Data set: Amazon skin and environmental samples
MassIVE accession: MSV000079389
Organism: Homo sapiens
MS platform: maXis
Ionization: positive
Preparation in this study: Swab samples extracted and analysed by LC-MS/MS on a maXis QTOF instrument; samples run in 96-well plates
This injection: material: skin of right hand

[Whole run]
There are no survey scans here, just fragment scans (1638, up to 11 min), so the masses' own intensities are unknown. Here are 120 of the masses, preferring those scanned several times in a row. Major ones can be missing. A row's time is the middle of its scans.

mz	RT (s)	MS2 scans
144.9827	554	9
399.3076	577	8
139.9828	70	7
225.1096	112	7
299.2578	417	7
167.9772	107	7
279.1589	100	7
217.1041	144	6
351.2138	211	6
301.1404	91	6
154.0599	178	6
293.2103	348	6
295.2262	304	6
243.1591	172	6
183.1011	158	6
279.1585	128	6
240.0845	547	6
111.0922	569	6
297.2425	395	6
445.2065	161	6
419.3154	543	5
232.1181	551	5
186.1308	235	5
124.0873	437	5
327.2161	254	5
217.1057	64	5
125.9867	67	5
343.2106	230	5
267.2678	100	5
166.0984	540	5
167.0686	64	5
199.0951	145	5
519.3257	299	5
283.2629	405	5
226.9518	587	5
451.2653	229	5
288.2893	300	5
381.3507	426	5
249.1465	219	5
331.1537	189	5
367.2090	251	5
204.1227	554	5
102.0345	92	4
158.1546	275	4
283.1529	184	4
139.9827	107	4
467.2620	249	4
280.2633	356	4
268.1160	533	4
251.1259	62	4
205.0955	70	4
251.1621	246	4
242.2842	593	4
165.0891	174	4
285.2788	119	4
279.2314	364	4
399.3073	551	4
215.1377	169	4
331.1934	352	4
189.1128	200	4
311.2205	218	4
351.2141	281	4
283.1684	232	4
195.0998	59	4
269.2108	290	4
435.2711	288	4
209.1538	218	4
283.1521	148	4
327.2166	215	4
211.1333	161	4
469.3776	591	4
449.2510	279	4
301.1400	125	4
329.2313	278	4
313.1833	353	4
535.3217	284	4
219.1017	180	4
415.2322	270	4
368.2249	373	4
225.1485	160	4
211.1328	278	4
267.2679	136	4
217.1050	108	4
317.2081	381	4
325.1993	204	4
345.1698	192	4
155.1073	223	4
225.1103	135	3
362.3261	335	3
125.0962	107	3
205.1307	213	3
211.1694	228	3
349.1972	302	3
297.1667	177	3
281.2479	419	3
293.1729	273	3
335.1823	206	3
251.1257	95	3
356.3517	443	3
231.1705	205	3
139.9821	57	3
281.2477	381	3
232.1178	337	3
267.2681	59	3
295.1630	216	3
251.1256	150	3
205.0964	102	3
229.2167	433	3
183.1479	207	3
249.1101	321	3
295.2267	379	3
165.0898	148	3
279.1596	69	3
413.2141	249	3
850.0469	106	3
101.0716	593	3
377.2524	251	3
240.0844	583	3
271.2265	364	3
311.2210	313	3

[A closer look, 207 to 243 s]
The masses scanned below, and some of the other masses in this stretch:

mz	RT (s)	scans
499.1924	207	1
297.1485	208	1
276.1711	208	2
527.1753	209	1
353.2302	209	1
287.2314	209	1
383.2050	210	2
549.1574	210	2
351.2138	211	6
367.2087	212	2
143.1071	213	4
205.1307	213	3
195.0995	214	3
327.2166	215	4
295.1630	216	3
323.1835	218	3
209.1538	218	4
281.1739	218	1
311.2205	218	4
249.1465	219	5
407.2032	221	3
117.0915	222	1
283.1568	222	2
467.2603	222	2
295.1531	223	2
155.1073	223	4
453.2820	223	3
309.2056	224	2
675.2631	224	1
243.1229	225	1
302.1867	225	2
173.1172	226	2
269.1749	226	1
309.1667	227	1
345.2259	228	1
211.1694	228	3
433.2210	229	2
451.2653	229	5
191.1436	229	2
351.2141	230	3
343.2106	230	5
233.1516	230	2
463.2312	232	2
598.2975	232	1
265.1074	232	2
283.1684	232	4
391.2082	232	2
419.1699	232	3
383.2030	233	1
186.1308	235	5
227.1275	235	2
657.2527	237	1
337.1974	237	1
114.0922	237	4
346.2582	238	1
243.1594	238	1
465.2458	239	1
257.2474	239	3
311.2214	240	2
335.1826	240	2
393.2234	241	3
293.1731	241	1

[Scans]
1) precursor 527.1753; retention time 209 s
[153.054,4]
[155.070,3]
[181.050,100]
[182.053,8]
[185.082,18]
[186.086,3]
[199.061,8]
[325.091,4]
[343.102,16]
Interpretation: [M+H]+ of C24H30O13; a weak lead is COc1cc(C(=O)OCC2OC(Oc3cc(OC)c(OC)c(OC)c3)C(O)C(O)C2O)cc(OC)c1O or something close to it. Likely class: Tannins.
Peak assignments:
m/z 181.050 C9H9O4+
m/z 185.082 C9H13O4+
m/z 199.061 C9H11O5+
m/z 343.102 C15H19O9+
Candidates for C24H30O13 [M+H]+, with the chance of each:
COc1cc(C(=O)OCC2OC(Oc3cc(OC)c(OC)c(OC)c3)C(O)C(O)C2O)cc(OC)c1O (0.12)
COc1cc(OC)c(OC2OC(COC(=O)c3cc(OC)c(O)c(OC)c3)C(O)C(O)C2O)c(OC)c1 (in silico) (0.04)
something else (0.84)

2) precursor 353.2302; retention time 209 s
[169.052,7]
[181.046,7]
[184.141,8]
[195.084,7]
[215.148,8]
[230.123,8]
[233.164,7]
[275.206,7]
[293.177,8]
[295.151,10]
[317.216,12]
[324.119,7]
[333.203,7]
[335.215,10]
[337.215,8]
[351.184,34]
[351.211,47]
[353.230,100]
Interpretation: Best ion formula, uncertain: C18H34NaO5+. This spectrum alone may not be enough to confirm it.

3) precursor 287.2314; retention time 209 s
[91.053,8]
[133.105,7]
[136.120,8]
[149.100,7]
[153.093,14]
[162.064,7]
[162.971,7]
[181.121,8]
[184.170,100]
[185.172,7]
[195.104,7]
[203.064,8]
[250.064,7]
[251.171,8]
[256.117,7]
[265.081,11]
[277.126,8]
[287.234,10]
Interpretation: Best ion formula, uncertain: C15H31N2O3+. This scan alone may not settle the call.
Peak assignments:
m/z 184.170 C11H22NO+
m/z 287.234 precursor

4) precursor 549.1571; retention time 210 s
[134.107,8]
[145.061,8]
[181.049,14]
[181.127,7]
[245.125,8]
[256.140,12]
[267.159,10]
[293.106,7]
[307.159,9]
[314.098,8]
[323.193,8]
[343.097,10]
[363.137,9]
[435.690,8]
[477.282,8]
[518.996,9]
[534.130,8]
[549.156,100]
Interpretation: Comes out with scan 1, and together they fit one molecule, C24H30O13, as [M+H]+ there and [M+Na]+ here. The ion is then C24H30NaO13+.

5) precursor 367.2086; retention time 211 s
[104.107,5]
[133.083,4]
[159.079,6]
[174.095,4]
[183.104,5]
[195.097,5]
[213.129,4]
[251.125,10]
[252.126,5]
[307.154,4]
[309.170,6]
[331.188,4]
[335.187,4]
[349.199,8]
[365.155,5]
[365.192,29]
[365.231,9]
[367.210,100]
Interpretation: Best ion formula, uncertain: C18H32NaO6+. Another ion of the same compound would help confirm this.

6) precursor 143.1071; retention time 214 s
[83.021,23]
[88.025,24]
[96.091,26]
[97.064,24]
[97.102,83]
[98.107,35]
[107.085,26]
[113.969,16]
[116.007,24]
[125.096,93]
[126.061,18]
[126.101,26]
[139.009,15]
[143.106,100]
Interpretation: Likely formula C8H14O2 ([M+H]+, ion C8H15O2+). This scan alone may not settle the call.
Peak assignments:
m/z 97.064 C6H9O+ (C2H6O lost)
m/z 97.102 C7H13+ (CH2O2 lost)
m/z 107.085 C8H11+ (2 H2O lost)
m/z 125.096 C8H13O+ (H2O lost)
m/z 143.106 precursor
Candidates for C8H14O2 [M+H]+, with the chance of each:
gamma-Octanolactone, CCCCC1CCC(=O)O1 (0.09)
3,6-Octanedione, CCC(=O)CCC(=O)CC (0.04)
6-methylheptane-2,5-dione, CC(=O)CCC(=O)C(C)C (0.03)
3-methylheptane-2,6-dione, CC(=O)CCC(C)C(C)=O (0.03)
2,5-Octanedione, CCCC(=O)CCC(C)=O (0.03)
something else (0.78)

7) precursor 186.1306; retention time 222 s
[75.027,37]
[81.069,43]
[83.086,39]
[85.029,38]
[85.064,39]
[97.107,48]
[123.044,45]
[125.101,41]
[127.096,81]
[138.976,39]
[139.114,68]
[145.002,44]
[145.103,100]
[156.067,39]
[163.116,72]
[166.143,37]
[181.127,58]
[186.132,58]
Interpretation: Fragments with one fitting formula: 83.086 C6H11+.

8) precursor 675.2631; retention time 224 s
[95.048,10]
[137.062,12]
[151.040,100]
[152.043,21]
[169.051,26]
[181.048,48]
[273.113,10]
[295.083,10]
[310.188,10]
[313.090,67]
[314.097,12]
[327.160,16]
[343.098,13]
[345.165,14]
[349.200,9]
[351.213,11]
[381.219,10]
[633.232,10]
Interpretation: Best ion formula, uncertain: C34H43O14+.
Peak assignments:
m/z 95.048 C6H7O+
m/z 151.040 C8H7O3+
m/z 273.113 C16H17O4+
m/z 313.090 C14H17O8+
m/z 327.160 C20H23O4+
m/z 343.098 C22H15O4+
m/z 345.165 C27H21+
m/z 349.200 C20H29O5+
m/z 381.219 C28H29O+
Candidates for C34H42O14 [M+H]+, with the chance of each:
COc1cc(CC(CO)C(CO)Cc2ccc(OC3OC(COC(=O)c4ccc(O)c(OC)c4)C(O)C(O)C3O)c(OC)c2)ccc1O (0.20)
something else (0.80)

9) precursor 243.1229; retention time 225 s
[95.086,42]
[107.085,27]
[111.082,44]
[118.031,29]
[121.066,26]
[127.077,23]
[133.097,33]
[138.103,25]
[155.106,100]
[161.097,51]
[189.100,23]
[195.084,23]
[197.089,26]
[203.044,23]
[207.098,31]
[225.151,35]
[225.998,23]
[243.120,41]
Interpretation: Ion formula C12H19O5+; adduct and structure open.

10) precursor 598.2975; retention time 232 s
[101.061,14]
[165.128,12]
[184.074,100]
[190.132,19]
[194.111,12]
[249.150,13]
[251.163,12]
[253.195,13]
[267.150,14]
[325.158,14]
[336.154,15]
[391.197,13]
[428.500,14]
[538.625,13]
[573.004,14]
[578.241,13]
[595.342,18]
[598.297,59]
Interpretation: Fragments with one fitting formula: 165.128 C11H17O+, 101.061 C5H9O2+.

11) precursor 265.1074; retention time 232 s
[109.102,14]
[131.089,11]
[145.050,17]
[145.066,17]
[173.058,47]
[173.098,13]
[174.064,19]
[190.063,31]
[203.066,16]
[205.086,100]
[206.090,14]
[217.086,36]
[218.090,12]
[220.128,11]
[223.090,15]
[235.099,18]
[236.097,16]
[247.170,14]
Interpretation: Ion formula C14H17O5+; adduct and structure open. Possibly formed in the source.

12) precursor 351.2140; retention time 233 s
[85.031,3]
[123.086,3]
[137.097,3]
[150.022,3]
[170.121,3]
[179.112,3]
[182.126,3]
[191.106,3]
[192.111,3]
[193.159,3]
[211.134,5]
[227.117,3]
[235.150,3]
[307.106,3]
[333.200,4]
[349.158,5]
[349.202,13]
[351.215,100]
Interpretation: Fragments with one fitting formula: 137.097 C9H13O+.

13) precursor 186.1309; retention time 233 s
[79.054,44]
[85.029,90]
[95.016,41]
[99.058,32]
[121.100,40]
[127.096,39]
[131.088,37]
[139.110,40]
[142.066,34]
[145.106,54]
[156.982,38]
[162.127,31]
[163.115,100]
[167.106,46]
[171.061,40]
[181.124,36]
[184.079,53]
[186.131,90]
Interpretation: Unassigned.

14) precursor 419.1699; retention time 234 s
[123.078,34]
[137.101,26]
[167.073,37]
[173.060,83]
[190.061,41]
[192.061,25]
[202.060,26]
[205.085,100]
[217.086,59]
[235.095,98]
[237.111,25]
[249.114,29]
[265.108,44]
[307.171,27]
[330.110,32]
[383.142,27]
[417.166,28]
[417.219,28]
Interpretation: Tentatively syringaresinol, COc1cc(C2OCC3C(c4cc(OC)c(O)c(OC)c4)OCC23)cc(OC)c1O (C22H26O8, [M+H]+). Likely class: Furanoid lignans.
Peak assignments:
m/z 173.060 C11H9O2+
m/z 190.061 C11H10O3+•
m/z 205.085 C12H13O3+
m/z 217.086 C13H13O3+
m/z 235.095 C13H15O4+
m/z 237.111 C13H17O4+
m/z 249.114 C14H17O4+
m/z 265.108 C14H17O5+
m/z 307.171 C21H23O2+
m/z 330.110 C18H18O6+•
Candidates for C22H26O8 [M+H]+, with the chance of each:
syringaresinol, COc1cc(C2OCC3C(c4cc(OC)c(O)c(OC)c4)OCC23)cc(OC)c1O (0.56)
something else (0.44)

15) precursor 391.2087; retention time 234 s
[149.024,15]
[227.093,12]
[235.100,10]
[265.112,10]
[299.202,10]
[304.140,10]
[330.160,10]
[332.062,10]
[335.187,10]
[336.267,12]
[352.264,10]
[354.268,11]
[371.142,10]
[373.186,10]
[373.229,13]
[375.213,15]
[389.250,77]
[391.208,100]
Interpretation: Unassigned.

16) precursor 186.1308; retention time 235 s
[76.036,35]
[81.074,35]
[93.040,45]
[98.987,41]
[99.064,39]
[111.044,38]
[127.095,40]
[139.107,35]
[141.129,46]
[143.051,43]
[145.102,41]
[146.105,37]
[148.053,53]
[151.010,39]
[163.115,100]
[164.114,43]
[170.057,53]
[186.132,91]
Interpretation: Not annotated.

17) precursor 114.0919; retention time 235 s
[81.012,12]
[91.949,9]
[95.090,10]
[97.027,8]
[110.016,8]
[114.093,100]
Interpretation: Best ion formula, uncertain: C6H12NO+.

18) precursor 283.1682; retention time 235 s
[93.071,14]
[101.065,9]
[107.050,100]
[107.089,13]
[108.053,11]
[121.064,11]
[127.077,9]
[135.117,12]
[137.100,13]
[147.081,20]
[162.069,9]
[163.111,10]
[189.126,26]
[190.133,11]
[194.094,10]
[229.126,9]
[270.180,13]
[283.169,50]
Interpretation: Best ion formula, uncertain: C19H23O2+. This scan alone may not settle the call.
Peak assignments:
m/z 107.050 C7H7O+
m/z 121.064 C8H9O+
m/z 135.117 C10H15+
m/z 147.081 C10H11O+
m/z 163.111 C11H15O+
m/z 189.126 C13H17O+ (C6H6O lost)
m/z 283.169 precursor

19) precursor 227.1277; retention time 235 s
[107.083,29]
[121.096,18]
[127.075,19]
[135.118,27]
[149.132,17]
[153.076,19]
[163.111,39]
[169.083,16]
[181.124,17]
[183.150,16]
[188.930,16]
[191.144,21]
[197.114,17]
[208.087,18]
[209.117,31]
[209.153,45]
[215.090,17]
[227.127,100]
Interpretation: Best ion formula, uncertain: C12H19O4+. Much of the strong signal is not assigned to this ion.

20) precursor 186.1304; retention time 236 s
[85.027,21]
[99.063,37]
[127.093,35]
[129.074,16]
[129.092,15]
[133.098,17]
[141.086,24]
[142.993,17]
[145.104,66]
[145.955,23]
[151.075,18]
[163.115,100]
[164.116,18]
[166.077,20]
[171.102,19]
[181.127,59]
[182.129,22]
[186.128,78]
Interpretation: Not annotated.

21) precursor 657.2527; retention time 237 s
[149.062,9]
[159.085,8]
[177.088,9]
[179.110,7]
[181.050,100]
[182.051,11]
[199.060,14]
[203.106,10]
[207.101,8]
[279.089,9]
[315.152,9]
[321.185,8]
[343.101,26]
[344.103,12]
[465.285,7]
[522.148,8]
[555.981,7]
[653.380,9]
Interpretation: Best ion formula, uncertain: C34H41O13+. This scan alone may not settle the call.
Peak assignments:
m/z 181.050 C9H9O4+
m/z 199.060 C9H11O5+
m/z 203.106 C13H15O2+
m/z 207.101 C12H15O3+
m/z 321.185 C22H25O2+
m/z 343.101 C15H19O9+

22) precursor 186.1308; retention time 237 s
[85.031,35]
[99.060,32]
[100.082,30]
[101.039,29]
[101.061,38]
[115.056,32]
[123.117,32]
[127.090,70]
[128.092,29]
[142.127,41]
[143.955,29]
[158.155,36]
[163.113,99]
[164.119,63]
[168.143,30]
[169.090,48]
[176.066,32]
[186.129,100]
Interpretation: Fragments with one fitting formula: 123.117 C9H15+.

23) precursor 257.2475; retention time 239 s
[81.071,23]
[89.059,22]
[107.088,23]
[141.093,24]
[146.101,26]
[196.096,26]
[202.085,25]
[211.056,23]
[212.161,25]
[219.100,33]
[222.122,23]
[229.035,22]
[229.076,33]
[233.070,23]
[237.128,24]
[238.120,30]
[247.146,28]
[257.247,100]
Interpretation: Best ion formula, uncertain: C16H33O2+. Much of the strong signal is not assigned to this ion.

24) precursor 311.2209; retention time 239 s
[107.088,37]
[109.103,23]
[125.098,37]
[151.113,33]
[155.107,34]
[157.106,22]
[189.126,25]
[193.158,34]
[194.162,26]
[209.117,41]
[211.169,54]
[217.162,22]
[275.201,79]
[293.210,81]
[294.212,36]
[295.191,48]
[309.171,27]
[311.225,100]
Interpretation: Neutral losses: H2O to 293.210, 2 H2O to 275.201. Fragments with one fitting formula: 155.107 C9H15O2+.

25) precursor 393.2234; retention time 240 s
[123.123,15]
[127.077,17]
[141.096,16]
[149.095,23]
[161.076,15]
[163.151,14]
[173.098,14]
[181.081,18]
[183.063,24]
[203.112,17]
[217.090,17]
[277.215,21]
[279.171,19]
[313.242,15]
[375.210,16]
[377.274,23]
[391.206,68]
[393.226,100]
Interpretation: Best ion formula, uncertain: C20H34NaO6+. This scan alone may not settle the call.

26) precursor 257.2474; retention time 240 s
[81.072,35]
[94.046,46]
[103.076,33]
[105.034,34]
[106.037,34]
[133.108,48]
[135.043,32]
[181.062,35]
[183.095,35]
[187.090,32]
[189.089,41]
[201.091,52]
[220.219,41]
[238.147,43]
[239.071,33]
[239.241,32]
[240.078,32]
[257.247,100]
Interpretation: Best ion formula, uncertain: C16H33O2+. Much of the strong signal is not assigned to this ion.

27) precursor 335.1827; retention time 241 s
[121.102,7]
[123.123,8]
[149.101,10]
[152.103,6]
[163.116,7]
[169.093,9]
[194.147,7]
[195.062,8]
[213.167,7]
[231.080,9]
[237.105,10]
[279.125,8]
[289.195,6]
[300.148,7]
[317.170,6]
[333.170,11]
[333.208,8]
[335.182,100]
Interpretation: Best ion formula, uncertain: C17H28NaO5+. This scan alone may not settle the call.

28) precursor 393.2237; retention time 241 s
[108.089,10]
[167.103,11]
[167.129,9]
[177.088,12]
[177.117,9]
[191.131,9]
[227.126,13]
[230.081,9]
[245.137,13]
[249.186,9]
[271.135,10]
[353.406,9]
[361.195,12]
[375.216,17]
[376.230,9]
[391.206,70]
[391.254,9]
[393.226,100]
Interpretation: Best ion formula, uncertain: C20H34NaO6+. This scan alone may not settle the call.

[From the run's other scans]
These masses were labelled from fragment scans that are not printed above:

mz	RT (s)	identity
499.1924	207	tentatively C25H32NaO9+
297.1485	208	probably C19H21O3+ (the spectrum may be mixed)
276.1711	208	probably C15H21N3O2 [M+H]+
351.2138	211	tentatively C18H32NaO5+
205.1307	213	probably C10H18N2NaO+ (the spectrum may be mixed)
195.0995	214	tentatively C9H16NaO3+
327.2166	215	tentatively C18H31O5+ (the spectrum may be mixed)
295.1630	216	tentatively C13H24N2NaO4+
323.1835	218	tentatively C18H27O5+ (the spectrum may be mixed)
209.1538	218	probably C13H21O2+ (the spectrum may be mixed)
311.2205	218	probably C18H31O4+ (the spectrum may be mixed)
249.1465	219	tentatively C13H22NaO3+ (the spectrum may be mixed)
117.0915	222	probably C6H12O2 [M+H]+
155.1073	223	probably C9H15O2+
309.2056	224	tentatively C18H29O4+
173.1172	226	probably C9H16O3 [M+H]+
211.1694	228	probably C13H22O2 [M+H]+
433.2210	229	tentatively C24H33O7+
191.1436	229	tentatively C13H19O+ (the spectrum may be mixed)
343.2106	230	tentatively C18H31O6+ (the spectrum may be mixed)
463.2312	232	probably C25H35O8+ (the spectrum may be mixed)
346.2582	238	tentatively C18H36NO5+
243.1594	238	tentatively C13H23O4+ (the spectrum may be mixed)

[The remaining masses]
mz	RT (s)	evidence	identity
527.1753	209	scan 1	tentatively COc1cc(C(=O)OCC2OC(Oc3cc(OC)c(OC)c(OC)c3)C(O)C(O)C2O)cc(OC)c1O or an isomer, C24H30O13 [M+H]+
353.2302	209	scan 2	tentatively C18H34NaO5+
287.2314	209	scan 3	tentatively C15H31N2O3+
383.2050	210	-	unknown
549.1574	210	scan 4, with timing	probably [M+Na]+ of the molecule that gives 527.1753 (C24H30O13)
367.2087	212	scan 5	tentatively C18H32NaO6+
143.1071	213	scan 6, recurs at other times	probably C8H14O2 [M+H]+ (perhaps background, or a peak's tail)
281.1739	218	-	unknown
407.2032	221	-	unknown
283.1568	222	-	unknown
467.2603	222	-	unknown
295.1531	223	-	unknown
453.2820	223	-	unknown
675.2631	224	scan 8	tentatively C34H43O14+
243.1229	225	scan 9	probably C12H19O5+
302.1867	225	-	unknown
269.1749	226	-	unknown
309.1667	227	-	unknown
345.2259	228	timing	probably [2M+H]+ of the molecule that gives 173.1172 (C9H16O3)
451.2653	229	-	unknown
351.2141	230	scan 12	unknown
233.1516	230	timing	probably [M+Na]+ of the molecule that gives 211.1694 (C13H22O2)
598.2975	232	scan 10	unknown
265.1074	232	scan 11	probably C14H17O5+
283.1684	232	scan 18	tentatively C19H23O2+
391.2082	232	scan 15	unknown
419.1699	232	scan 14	tentatively syringaresinol, C22H26O8 [M+H]+
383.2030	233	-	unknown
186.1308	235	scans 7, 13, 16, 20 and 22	unknown
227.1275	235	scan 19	tentatively C12H19O4+ (the spectrum may be mixed)
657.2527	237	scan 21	tentatively C34H41O13+
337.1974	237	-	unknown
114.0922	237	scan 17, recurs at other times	tentatively C6H12NO+ (perhaps background, or a peak's tail)
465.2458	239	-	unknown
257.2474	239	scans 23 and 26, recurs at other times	tentatively C16H33O2+ (the spectrum may be mixed) (perhaps background, or a peak's tail)
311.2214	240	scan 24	unknown
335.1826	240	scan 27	tentatively C17H28NaO5+
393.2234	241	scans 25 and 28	tentatively C20H34NaO6+
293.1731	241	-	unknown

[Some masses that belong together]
- At 209 s, 2 masses probably come from one molecule, tentatively COc1cc(C(=O)OCC2OC(Oc3cc(OC)c(OC)c(OC)c3)C(O)C(O)C2O)cc(OC)c1O or an isomer (C24H30O13): 527.1753 [M+H]+ and 549.1574 [M+Na]+.
- At 226 s, 2 masses probably come from one molecule, C9H16O3: 173.1172 [M+H]+ and 345.2259 [2M+H]+.
- At 228 s, 2 masses probably come from one molecule, C13H22O2: 211.1694 [M+H]+ and 233.1516 [M+Na]+.